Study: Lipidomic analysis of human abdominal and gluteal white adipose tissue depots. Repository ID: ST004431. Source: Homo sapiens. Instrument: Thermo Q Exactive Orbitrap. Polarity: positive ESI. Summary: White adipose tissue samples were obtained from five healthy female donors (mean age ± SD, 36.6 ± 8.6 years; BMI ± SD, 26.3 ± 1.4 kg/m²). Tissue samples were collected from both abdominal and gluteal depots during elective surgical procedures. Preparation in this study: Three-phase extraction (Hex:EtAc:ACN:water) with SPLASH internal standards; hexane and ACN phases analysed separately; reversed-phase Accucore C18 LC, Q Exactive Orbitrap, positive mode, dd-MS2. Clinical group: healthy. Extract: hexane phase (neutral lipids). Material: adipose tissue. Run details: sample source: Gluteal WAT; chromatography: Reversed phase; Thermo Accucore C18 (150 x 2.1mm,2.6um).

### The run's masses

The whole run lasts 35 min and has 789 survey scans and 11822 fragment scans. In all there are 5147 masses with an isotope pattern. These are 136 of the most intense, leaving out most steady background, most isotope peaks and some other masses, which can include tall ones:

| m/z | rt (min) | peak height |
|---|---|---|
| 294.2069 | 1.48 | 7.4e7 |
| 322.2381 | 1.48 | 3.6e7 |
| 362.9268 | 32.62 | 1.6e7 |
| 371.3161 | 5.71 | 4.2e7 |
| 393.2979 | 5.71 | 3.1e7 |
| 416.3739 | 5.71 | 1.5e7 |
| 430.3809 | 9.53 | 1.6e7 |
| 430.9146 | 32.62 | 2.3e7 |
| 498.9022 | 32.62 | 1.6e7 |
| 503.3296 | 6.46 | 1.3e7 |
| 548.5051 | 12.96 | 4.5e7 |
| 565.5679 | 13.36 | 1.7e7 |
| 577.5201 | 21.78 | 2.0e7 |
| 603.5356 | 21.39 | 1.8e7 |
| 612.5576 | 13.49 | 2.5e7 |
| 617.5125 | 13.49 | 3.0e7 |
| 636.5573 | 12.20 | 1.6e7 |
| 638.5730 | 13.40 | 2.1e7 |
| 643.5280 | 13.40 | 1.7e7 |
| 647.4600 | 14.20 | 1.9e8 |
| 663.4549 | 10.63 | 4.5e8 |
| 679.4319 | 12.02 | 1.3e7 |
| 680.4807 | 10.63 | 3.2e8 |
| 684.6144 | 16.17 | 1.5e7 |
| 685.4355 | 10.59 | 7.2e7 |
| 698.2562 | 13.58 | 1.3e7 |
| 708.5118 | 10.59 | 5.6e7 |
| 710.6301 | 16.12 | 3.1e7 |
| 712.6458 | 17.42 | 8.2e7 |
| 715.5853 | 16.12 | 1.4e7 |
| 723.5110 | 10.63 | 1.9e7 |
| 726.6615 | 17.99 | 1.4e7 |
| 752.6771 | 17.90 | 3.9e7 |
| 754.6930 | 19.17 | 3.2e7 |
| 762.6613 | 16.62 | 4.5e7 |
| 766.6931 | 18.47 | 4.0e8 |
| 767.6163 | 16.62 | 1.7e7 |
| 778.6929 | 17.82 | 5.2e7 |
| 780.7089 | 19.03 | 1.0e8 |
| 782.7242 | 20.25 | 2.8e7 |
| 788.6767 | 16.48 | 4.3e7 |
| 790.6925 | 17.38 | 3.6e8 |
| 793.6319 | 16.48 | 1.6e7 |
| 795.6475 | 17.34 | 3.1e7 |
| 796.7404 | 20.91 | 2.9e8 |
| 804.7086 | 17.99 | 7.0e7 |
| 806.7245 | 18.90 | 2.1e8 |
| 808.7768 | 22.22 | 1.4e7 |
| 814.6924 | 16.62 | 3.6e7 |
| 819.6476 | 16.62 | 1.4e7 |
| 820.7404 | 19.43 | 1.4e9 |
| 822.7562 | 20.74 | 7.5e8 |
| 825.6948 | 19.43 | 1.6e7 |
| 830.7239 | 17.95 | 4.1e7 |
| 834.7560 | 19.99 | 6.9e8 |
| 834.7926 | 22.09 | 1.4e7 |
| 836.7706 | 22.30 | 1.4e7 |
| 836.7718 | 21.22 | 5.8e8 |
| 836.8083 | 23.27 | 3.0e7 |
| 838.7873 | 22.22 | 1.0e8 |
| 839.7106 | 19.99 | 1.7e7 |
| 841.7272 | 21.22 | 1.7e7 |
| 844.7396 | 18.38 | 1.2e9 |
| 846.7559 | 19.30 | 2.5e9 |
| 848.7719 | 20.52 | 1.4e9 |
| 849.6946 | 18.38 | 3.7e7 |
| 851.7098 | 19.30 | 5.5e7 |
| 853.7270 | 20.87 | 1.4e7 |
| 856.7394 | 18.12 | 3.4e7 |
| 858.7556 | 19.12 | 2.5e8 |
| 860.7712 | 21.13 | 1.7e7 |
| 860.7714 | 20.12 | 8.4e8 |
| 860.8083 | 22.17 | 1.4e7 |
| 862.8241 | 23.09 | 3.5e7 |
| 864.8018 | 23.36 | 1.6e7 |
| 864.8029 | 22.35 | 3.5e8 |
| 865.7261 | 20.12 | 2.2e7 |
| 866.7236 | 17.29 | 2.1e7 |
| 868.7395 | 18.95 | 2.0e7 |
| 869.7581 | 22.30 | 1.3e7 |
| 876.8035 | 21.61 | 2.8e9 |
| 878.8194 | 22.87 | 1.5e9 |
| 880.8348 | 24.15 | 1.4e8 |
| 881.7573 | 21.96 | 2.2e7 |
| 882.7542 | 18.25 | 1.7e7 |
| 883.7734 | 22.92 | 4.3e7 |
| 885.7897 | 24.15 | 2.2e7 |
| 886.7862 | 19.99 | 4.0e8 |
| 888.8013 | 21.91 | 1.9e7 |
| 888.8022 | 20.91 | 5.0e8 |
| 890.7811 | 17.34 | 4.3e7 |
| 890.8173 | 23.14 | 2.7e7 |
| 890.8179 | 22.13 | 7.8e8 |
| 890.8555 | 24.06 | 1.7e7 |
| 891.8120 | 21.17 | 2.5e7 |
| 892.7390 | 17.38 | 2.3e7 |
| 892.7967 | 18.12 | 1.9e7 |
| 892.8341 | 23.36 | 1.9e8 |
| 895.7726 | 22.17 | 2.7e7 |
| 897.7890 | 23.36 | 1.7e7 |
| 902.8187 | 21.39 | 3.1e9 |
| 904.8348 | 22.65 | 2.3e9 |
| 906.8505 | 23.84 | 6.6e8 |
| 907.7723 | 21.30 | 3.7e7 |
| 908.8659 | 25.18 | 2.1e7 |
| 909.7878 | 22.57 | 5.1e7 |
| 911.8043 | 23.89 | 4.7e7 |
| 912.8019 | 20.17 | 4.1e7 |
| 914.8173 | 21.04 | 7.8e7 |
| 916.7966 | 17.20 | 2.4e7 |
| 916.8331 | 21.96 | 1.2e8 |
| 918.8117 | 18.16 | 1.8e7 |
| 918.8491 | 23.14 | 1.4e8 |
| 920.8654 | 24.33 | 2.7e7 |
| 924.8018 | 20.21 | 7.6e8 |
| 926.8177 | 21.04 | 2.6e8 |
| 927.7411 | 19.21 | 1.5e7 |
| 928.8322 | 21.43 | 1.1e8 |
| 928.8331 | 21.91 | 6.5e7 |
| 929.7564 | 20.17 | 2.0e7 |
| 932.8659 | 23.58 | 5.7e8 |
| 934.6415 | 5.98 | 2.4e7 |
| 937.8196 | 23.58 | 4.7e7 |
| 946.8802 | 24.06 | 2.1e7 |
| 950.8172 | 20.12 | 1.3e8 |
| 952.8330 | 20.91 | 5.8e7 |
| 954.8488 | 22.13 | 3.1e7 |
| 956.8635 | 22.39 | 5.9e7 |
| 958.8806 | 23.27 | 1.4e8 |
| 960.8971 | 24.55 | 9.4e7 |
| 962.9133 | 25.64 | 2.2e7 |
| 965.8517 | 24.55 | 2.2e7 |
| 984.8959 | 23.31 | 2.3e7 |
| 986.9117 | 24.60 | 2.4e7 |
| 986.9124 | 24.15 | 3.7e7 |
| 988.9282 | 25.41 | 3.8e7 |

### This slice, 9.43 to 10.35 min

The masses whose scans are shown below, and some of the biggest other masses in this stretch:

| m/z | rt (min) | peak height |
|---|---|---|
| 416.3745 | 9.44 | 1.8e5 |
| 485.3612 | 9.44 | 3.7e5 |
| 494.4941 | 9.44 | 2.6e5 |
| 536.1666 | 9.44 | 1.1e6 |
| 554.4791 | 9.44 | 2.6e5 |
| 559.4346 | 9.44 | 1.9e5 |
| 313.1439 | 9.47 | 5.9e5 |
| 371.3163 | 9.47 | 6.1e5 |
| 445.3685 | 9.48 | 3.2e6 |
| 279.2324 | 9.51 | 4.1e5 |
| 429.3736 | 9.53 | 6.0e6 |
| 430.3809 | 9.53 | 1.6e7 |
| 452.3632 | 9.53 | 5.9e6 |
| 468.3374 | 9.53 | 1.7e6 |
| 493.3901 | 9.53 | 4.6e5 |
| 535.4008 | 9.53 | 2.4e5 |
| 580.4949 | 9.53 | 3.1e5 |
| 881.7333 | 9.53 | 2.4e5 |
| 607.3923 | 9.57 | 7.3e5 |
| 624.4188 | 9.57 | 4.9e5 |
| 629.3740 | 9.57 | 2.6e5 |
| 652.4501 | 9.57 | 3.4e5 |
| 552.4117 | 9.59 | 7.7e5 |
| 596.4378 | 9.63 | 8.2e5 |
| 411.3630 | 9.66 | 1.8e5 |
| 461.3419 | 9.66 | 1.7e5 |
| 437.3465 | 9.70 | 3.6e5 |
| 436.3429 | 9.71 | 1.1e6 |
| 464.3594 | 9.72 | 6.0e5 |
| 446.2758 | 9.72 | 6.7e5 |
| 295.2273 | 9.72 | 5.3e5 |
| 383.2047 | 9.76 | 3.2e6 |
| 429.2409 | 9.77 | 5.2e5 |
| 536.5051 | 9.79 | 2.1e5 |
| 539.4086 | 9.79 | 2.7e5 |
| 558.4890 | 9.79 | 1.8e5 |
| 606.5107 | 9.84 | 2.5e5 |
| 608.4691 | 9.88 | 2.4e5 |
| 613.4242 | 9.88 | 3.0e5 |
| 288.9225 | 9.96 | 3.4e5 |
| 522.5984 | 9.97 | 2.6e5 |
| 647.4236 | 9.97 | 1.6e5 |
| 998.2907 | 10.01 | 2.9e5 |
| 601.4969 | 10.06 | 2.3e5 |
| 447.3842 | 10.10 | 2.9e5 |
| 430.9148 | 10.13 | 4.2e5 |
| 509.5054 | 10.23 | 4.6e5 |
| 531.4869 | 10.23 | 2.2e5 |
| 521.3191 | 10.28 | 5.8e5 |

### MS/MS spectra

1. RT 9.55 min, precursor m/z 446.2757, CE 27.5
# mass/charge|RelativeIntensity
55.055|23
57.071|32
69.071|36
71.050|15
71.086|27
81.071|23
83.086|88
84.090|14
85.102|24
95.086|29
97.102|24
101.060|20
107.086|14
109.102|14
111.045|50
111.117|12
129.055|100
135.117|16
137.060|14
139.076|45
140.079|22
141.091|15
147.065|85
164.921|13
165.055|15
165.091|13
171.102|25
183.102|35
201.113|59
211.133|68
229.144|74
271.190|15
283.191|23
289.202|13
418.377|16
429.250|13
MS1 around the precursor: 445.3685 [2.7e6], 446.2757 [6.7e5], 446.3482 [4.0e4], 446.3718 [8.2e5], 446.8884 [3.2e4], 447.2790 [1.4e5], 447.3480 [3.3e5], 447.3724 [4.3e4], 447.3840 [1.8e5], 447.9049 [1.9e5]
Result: Likely formula C22H36O8 ([M+NH4]+, ion C22H40NO8+). The spectrum may be mixed.
Peak formulas, by exact mass:
  m/z 429.250 C22H37O8+ (NH3 lost)
  m/z 289.202 C15H29O5+ (C7H11NO3 lost)
  m/z 283.191 C16H27O4+ (C6H13NO4 lost)
  m/z 229.144 C12H21O4+
  m/z 211.133 C12H19O3+
  m/z 201.113 C10H17O4+
  m/z 183.102 C10H15O3+
  m/z 171.102 C9H15O3+
  m/z 165.091 C10H13O2+
  m/z 165.055 C9H9O3+
  m/z 147.065 C6H11O4+
  m/z 141.091 C8H13O2+
  m/z 139.076 C8H11O2+
  m/z 137.060 C8H9O2+
  m/z 129.055 C6H9O3+
  m/z 111.117 C8H15+
  m/z 111.045 C6H7O2+
  m/z 109.102 C8H13+
  m/z 107.086 C8H11+
  m/z 101.060 C5H9O2+
  m/z 97.102 C7H13+
  m/z 95.086 C7H11+
  m/z 85.102 C6H13+
  m/z 83.086 C6H11+
  m/z 81.071 C6H9+
  m/z 71.086 C5H11+
  m/z 71.050 C4H7O+
  m/z 69.071 C5H9+
  m/z 57.071 C4H9+
  m/z 55.055 C4H7+
Ranked candidates for C22H36O8 [M+NH4]+:
  0.16 O=C1CCCCCCC(=O)OCCCCOC(=O)CCCCC(=O)OCCCCO1 (in silico)
  0.06 CC1(C)COC(=O)CCCCC(=O)OCC(C)(C)COC(=O)CCCCC(=O)OC1
  0.78 none of these

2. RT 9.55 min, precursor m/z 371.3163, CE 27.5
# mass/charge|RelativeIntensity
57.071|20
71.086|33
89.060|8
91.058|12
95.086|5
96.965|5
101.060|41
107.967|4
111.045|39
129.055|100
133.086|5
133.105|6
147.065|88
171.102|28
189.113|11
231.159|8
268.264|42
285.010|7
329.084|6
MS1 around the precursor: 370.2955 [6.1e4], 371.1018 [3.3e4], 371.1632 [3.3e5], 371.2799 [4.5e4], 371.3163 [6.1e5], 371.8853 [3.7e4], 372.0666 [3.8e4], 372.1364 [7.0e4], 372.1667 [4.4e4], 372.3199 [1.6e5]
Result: [M+H]+ of C22H42O4; best candidate, uncertain: Di(2-ethylhexyl) adipate, CCCCC(CC)COC(=O)CCCCC(=O)OCC(CC)CCCC. Likely class: Fatty Acyls.
Peak formulas, by exact mass:
  m/z 189.113 C9H17O4+ (C13H26 lost)
  m/z 171.102 C9H15O3+
  m/z 147.065 C6H11O4+
  m/z 129.055 C6H9O3+
  m/z 111.045 C6H7O2+
  m/z 101.060 C5H9O2+
  m/z 95.086 C7H11+
  m/z 71.086 C5H11+
  m/z 57.071 C4H9+
Ranked candidates for C22H42O4 [M+H]+:
  0.68 Di(2-ethylhexyl) adipate, CCCCC(CC)COC(=O)CCCCC(=O)OCC(CC)CCCC
  0.08 Dioctyl adipate, CCCCCCCCOC(=O)CCCCC(=O)OCCCCCCCC
  0.24 none of these

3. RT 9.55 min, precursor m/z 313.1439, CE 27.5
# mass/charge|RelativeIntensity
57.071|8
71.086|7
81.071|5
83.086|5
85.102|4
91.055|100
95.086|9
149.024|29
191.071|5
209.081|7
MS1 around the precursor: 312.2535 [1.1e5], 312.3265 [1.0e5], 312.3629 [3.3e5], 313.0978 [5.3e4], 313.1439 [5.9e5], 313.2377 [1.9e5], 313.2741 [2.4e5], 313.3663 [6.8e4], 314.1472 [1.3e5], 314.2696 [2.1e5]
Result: Likely Benzyl butyl phthalate, CCCCOC(=O)c1ccccc1C(=O)OCc1ccccc1 or a close isomer (C19H20O4, [M+H]+). Likely class: Benzene and substituted derivatives. The spectrum may be mixed.
Peak formulas, by exact mass:
  m/z 209.081 C11H13O4+ (C8H8 lost)
  m/z 191.071 C11H11O3+ (C8H10O lost)
  m/z 149.024 C8H5O3+ (C11H16O lost)
  m/z 95.086 C7H11+
  m/z 91.055 C7H7+
  m/z 85.102 C6H13+
  m/z 83.086 C6H11+
  m/z 81.071 C6H9+
  m/z 71.086 C5H11+
  m/z 57.071 C4H9+

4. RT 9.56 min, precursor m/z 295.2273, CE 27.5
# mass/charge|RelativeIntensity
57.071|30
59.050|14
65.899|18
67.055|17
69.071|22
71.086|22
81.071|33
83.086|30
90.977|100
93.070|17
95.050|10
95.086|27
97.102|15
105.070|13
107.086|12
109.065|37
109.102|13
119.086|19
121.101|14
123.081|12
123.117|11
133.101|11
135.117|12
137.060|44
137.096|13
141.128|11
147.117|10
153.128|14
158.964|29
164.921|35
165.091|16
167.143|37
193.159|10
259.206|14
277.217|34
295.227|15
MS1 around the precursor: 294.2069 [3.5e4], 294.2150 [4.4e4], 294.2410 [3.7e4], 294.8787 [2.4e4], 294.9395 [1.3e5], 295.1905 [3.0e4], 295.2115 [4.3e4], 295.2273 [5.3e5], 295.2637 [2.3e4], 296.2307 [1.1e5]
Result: Composition C18H31O3+; not identified further.
Peak formulas, by exact mass:
  m/z 295.227 C18H31O3+ (precursor)
  m/z 277.217 C18H29O2+ (H2O lost)
  m/z 259.206 C18H27O+ (2 H2O lost)
  m/z 193.159 C13H21O+ (C5H10O2 lost)
  m/z 167.143 C11H19O+ (C7H12O2 lost)
  m/z 165.091 C10H13O2+ (C8H18O lost)
  m/z 153.128 C10H17O+ (C8H14O2 lost)
  m/z 147.117 C11H15+ (C7H16O3 lost)
  m/z 141.128 C9H17O+ (C9H14O2 lost)
  m/z 137.096 C9H13O+ (C9H18O2 lost)
  m/z 137.060 C8H9O2+ (C10H22O lost)
  m/z 133.101 C10H13+ (C8H18O3 lost)
  m/z 123.081 C8H11O+ (C10H20O2 lost)
  m/z 119.086 C9H11+ (C9H20O3 lost)
  m/z 109.102 C8H13+ (C10H18O3 lost)
  m/z 109.065 C7H9O+ (C11H22O2 lost)
  m/z 107.086 C8H11+ (C10H20O3 lost)
  m/z 105.070 C8H9+ (C10H22O3 lost)
  m/z 97.102 C7H13+ (C11H18O3 lost)
  m/z 95.086 C7H11+
  m/z 95.050 C6H7O+
  m/z 93.070 C7H9+
  m/z 83.086 C6H11+
  m/z 81.071 C6H9+
  m/z 71.086 C5H11+
  m/z 69.071 C5H9+
  m/z 67.055 C5H7+
  m/z 59.050 C3H7O+
  m/z 57.071 C4H9+

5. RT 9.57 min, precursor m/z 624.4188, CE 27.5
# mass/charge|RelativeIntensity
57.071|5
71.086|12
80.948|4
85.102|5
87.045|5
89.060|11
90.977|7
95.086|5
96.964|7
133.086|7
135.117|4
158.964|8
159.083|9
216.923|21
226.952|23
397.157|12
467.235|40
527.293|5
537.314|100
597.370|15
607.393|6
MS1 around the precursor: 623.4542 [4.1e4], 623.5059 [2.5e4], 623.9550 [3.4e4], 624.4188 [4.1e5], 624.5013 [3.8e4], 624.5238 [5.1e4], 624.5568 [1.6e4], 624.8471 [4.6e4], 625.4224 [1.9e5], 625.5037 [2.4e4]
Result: Composition C38H59NO4P+; not identified further. This ion alone may not settle the call.

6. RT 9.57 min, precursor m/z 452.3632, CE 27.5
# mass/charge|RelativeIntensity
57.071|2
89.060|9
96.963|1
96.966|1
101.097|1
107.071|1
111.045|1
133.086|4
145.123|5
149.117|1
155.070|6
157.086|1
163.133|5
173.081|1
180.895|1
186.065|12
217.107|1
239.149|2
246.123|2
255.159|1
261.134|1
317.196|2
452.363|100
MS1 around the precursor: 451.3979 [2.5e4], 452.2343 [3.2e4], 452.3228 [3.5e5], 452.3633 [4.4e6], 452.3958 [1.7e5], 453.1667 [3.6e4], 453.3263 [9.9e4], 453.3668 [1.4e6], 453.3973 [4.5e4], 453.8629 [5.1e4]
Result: By mass alone: 163.133 C8H19O3+, 157.086 C8H13O3+, 145.123 C8H17O2+, 133.086 C6H13O3+, 111.045 C6H7O2+, 107.071 C4H11O3+, 101.097 C6H13O+, 89.060 C4H9O2+. No formula scored well. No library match.

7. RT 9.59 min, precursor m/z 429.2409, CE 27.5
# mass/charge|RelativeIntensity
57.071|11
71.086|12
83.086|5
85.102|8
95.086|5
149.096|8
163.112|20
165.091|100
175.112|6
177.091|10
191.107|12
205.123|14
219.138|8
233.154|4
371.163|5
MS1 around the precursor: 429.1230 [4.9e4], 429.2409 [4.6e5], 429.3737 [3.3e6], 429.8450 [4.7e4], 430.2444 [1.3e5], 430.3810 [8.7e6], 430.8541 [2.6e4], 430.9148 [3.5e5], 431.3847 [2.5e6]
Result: [M+K]+ of C24H38O4; best candidate, uncertain: 9'-Carboxy-alpha-chromanol, Cc1c(C)c2c(c(C)c1O)CCC(C)(CCCC(C)CCCC(C)C(=O)O)O2. A better scan would help confirm this. The spectrum may be mixed.
Peak formulas, by exact mass:
  m/z 371.163 C20H28KO4+ (C4H10 lost)
  m/z 233.154 C15H21O2+ (C9H17KO2 lost)
  m/z 219.138 C14H19O2+
  m/z 205.123 C13H17O2+
  m/z 191.107 C12H15O2+
  m/z 177.091 C11H13O2+
  m/z 175.112 C12H15O+
  m/z 165.091 C10H13O2+
  m/z 163.112 C11H15O+
  m/z 149.096 C10H13O+
  m/z 95.086 C7H11+
  m/z 85.102 C6H13+
  m/z 83.086 C6H11+
  m/z 71.086 C5H11+
  m/z 57.071 C4H9+
Ranked candidates for C24H38O4 [M+K]+:
  0.56 9'-Carboxy-alpha-chromanol, Cc1c(C)c2c(c(C)c1O)CCC(C)(CCCC(C)CCCC(C)C(=O)O)O2
  0.44 none of these

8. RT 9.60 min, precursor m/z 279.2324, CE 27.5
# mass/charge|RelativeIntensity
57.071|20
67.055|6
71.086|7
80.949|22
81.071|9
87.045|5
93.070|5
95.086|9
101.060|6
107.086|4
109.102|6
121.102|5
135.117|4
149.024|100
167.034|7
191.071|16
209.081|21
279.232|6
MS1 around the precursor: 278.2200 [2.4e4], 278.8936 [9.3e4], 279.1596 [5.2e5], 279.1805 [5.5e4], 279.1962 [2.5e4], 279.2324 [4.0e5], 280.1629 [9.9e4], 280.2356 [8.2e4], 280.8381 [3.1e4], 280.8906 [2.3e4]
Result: Composition C18H31O2+; not identified further. This ion alone may not settle the call. Much of the strong signal is not assigned to this ion. The spectrum may be mixed.

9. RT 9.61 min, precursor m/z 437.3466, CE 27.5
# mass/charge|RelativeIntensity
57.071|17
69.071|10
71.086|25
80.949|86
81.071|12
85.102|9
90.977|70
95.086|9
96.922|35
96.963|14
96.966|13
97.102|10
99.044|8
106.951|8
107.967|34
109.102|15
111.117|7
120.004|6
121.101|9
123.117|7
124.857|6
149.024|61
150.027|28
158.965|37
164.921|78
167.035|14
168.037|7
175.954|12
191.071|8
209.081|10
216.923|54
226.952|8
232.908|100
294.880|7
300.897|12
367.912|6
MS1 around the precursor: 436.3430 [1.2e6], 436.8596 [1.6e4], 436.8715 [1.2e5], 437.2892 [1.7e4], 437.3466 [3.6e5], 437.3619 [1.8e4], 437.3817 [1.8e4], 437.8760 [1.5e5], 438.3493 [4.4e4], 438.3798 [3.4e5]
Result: Composition C26H46NO4+; not identified further. What was isolated is the M+1 isotope of that ion.

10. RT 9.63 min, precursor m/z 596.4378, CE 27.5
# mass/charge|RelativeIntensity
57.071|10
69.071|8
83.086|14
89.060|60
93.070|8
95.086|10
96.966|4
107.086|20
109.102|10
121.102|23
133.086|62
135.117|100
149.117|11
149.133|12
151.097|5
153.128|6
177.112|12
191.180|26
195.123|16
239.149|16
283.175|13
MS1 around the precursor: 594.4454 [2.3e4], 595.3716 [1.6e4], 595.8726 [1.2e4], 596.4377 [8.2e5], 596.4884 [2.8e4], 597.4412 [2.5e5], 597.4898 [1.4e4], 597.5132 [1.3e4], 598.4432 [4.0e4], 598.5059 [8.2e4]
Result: Tentative composition C30H62NO10+.
Peak formulas, by exact mass:
  m/z 239.149 C10H23O6+
  m/z 195.123 C8H19O5+
  m/z 191.180 C14H23+
  m/z 177.112 C8H17O4+
  m/z 153.128 C10H17O+
  m/z 151.097 C6H15O4+
  m/z 133.086 C6H13O3+
  m/z 109.102 C8H13+
  m/z 107.086 C8H11+
  m/z 95.086 C7H11+
  m/z 93.070 C7H9+
  m/z 89.060 C4H9O2+
  m/z 83.086 C6H11+
  m/z 69.071 C5H9+
  m/z 57.071 C4H9+

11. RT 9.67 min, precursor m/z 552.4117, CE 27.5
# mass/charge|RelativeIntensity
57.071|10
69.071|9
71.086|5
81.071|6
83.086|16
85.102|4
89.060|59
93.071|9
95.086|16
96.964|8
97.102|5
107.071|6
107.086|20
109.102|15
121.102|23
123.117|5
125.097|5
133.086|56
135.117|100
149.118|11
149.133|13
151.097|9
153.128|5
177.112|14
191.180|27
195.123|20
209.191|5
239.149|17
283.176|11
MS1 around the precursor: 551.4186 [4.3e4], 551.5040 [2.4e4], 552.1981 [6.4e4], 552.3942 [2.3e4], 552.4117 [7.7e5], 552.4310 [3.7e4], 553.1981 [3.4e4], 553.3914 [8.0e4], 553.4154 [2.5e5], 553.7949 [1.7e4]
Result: Tentative composition C28H58NO9+.
Peak formulas, by exact mass:
  m/z 283.176 C12H27O7+
  m/z 239.149 C10H23O6+
  m/z 209.191 C14H25O+
  m/z 195.123 C8H19O5+
  m/z 191.180 C14H23+
  m/z 177.112 C8H17O4+
  m/z 153.128 C10H17O+
  m/z 151.097 C6H15O4+
  m/z 133.086 C6H13O3+
  m/z 125.097 C8H13O+
  m/z 109.102 C8H13+
  m/z 107.086 C8H11+
  m/z 107.071 C4H11O3+
  m/z 97.102 C7H13+
  m/z 95.086 C7H11+
  m/z 93.071 C7H9+
  m/z 89.060 C4H9O2+
  m/z 85.102 C6H13+
  m/z 83.086 C6H11+
  m/z 81.071 C6H9+
  m/z 71.086 C5H11+
  m/z 69.071 C5H9+
  m/z 57.071 C4H9+

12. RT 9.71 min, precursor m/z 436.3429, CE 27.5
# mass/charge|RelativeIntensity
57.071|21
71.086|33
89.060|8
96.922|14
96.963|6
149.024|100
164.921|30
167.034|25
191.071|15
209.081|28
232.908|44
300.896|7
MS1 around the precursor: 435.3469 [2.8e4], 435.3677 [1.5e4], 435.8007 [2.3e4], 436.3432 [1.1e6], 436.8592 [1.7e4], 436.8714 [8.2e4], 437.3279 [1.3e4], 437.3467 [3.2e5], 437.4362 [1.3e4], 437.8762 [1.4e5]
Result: [M+NH4]+ of C26H42O4; a weak lead is Diisononyl phthalate, CC(C)CCCCCCOC(=O)c1ccccc1C(=O)OCCCCCCC(C)C or something close to it.
Peak formulas, by exact mass:
  m/z 209.081 C11H13O4+
  m/z 191.071 C11H11O3+
  m/z 167.034 C8H7O4+
  m/z 149.024 C8H5O3+
  m/z 71.086 C5H11+
  m/z 57.071 C4H9+
Ranked candidates for C26H42O4 [M+NH4]+:
  0.27 Diisononyl phthalate, CC(C)CCCCCCOC(=O)c1ccccc1C(=O)OCCCCCCC(C)C
  0.03 3-O-pentadecyl 1-O-propyl benzene-1,3-dicarboxylate, CCCCCCCCCCCCCCCOC(=O)c1cccc(C(=O)OCCC)c1
  0.03 Dinonyl phthalate, CCCCCCCCCOC(=O)c1ccccc1C(=O)OCCCCCCCCC
  0.03 Octyl decyl phthalate, CCCCCCCCCCOC(=O)c1ccccc1C(=O)OCCCCCCCC
  0.64 none of these

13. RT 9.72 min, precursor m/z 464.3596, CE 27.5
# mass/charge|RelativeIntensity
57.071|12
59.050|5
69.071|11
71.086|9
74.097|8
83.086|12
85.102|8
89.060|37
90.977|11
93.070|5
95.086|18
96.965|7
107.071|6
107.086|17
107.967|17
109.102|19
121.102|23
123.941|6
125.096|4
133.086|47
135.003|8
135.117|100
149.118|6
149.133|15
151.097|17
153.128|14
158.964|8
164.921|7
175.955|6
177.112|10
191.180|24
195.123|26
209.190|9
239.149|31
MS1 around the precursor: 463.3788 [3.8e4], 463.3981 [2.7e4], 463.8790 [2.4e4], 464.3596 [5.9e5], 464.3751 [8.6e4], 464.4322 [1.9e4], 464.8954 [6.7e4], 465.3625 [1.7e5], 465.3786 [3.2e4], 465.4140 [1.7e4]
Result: Tentative composition C24H50NO7+. The call may need more than this one scan.
Peak formulas, by exact mass:
  m/z 239.149 C10H23O6+
  m/z 209.190 C14H25O+
  m/z 195.123 C8H19O5+
  m/z 191.180 C14H23+
  m/z 153.128 C10H17O+
  m/z 151.097 C6H15O4+
  m/z 125.096 C8H13O+
  m/z 109.102 C8H13+
  m/z 107.086 C8H11+
  m/z 107.071 C4H11O3+
  m/z 95.086 C7H11+
  m/z 93.070 C7H9+
  m/z 85.102 C6H13+
  m/z 83.086 C6H11+
  m/z 71.086 C5H11+
  m/z 69.071 C5H9+
  m/z 59.050 C3H7O+
  m/z 57.071 C4H9+
Ranked candidates for C24H46O7 [M+NH4]+:
  0.48 Tetraethylene glycol di(2-ethylhexanoate), CCCCC(CC)C(=O)OCCOCCOCCOCCOC(=O)C(CC)CCCC
  0.03 2-[2-[2-(2-octanoyloxyethoxy)ethoxy]ethoxy]ethyl octanoate, CCCCCCCC(=O)OCCOCCOCCOCCOC(=O)CCCCCCC
  0.49 none of these

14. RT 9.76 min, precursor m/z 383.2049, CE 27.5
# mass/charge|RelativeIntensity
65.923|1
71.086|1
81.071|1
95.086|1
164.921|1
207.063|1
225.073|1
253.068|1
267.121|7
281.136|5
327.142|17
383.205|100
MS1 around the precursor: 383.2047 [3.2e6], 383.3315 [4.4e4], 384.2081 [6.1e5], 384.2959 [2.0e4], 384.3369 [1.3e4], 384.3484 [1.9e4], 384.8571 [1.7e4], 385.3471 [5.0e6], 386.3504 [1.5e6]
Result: Composition C18H32NaO7+; not identified further.

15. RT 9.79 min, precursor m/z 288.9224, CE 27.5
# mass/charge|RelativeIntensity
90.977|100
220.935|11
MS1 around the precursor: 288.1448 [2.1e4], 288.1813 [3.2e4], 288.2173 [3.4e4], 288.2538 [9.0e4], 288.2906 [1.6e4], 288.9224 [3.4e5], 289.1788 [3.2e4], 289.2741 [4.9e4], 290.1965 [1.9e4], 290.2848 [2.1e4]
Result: Likely inorganic or metal-containing ion.

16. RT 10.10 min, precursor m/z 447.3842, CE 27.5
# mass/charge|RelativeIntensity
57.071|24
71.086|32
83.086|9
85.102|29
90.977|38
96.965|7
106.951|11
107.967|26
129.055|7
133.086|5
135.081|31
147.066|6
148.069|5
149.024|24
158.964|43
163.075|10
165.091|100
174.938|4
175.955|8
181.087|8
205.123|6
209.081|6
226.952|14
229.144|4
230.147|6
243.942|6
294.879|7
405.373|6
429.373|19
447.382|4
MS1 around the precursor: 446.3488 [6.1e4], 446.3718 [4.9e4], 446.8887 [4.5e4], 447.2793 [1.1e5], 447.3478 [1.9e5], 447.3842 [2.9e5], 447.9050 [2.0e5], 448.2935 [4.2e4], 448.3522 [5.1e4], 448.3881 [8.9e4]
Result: Likely formula C29H50O3 ([M+H]+, ion C29H51O3+). The spectrum may be mixed.
Peak formulas, by exact mass:
  m/z 447.382 C29H51O3+ (precursor)
  m/z 429.373 C29H49O2+ (H2O lost)
  m/z 205.123 C13H17O2+
  m/z 181.087 C10H13O3+
  m/z 165.091 C10H13O2+
  m/z 163.075 C10H11O2+
  m/z 135.081 C9H11O+
  m/z 129.055 C6H9O3+
  m/z 85.102 C6H13+
  m/z 83.086 C6H11+
  m/z 71.086 C5H11+
  m/z 57.071 C4H9+
Ranked candidates for C29H50O3 [M+H]+:
  0.32 Tocopherylquinone, CC1=C(C)C(=O)C(CCC(C)(O)CCCC(C)CCCC(C)CCCC(C)C)=C(C)C1=O
  0.17 Cc1c(O)c(C)c2c(c1CO)OC(C)(CCCC(C)CCCC(C)CCCC(C)C)CC2
  0.07 CC1=C(C)C2=C(CCC(C)(CCCC(C)CCCC(C)CCCC(C)C)O2)C(C)(O)C1=O
  0.03 CC1=C(C)C2(O)OC(C)(CCCC(C)CCCC(C)CCCC(C)C)CCC2=C(C)C1=O
  0.41 none of these

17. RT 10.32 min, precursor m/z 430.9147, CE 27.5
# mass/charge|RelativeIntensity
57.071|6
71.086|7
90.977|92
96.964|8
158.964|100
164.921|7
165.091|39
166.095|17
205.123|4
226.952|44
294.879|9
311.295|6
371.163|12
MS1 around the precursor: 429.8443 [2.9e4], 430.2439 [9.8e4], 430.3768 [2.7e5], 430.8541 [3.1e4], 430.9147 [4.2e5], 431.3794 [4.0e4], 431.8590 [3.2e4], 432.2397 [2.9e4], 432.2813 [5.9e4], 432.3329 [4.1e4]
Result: Likely salt cluster ion.

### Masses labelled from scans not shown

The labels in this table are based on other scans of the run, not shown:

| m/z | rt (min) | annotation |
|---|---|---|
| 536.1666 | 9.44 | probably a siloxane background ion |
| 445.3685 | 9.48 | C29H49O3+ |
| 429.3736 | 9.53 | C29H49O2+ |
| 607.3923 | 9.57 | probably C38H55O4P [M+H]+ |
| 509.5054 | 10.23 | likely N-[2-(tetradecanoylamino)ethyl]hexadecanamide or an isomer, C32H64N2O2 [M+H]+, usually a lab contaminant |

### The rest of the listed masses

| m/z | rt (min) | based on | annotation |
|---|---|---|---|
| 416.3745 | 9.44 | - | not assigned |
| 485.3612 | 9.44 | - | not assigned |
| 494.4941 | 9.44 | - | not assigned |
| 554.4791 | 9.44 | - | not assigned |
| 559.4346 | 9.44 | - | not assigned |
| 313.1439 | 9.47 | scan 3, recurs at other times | likely Benzyl butyl phthalate or an isomer, C19H20O4 [M+H]+ (the spectrum may be mixed), usually a lab contaminant (perhaps background, or a peak's tail) |
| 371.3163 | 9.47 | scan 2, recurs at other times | tentatively Di(2-ethylhexyl) adipate, C22H42O4 [M+H]+, usually a lab contaminant (perhaps background, or a peak's tail) |
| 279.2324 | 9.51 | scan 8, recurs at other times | probably C18H31O2+ (the spectrum may be mixed) (perhaps background, or a peak's tail) |
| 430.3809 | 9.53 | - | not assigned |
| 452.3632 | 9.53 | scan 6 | not assigned |
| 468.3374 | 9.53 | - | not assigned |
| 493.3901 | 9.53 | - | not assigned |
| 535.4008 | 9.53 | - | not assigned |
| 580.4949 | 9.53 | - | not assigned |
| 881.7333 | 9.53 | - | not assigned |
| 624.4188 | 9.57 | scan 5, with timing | probably [M+NH4]+ of the molecule that gives 607.3923 (C38H55O4P) |
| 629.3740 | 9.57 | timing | probably [M+Na]+ of the molecule that gives 607.3923 (C38H55O4P) |
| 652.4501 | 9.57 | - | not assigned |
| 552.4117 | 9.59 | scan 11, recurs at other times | tentatively C28H58NO9+ (perhaps background, or a peak's tail) |
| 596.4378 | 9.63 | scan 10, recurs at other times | tentatively C30H62NO10+ (perhaps background, or a peak's tail) |
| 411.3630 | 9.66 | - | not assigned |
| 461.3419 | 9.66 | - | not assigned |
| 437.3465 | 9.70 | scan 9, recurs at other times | perhaps an isotope peak of C26H46NO4+ (perhaps background, or a peak's tail) |
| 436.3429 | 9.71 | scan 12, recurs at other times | tentatively Diisononyl phthalate or an isomer, C26H42O4 [M+NH4]+, usually a lab contaminant (perhaps background, or a peak's tail) |
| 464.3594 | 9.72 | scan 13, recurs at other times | tentatively C24H50NO7+ (perhaps background, or a peak's tail) |
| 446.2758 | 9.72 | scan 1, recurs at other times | probably C22H36O8 [M+NH4]+ (the spectrum may be mixed) (perhaps background, or a peak's tail) |
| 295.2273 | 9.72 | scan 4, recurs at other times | C18H31O3+ (perhaps background, or a peak's tail) |
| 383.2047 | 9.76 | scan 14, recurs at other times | probably C18H32NaO7+ (perhaps background, or a peak's tail) |
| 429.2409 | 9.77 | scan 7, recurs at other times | tentatively 9'-Carboxy-alpha-chromanol, C24H38O4 [M+K]+ (the spectrum may be mixed) (perhaps background, or a peak's tail) |
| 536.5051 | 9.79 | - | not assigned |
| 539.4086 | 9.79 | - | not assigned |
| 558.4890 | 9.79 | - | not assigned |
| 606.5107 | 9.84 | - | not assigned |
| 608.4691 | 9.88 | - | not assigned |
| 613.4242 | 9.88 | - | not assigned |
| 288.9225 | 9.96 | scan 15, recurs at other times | probably an inorganic or metal-containing ion (perhaps background, or a peak's tail) |
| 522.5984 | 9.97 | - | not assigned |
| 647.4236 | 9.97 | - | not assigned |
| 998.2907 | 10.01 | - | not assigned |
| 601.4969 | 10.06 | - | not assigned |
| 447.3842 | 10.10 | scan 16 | probably C29H50O3 [M+H]+ (the spectrum may be mixed) |
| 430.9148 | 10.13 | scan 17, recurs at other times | probably a salt cluster ion (perhaps background, or a peak's tail) |
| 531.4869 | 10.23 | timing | probably [M+Na]+ of the molecule that gives 509.5054 (C32H64N2O2), usually a lab contaminant |
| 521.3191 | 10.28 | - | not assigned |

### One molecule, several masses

- At 9.57 min, 3 masses probably come from one molecule, C38H55O4P: 607.3923 [M+H]+, 629.3740 [M+Na]+ and 624.4188 [M+NH4]+.
- At 10.23 min, 2 masses probably come from one molecule, likely N-[2-(tetradecanoylamino)ethyl]hexadecanamide or an isomer (C32H64N2O2), usually a lab contaminant: 509.5054 [M+H]+ and 531.4869 [M+Na]+.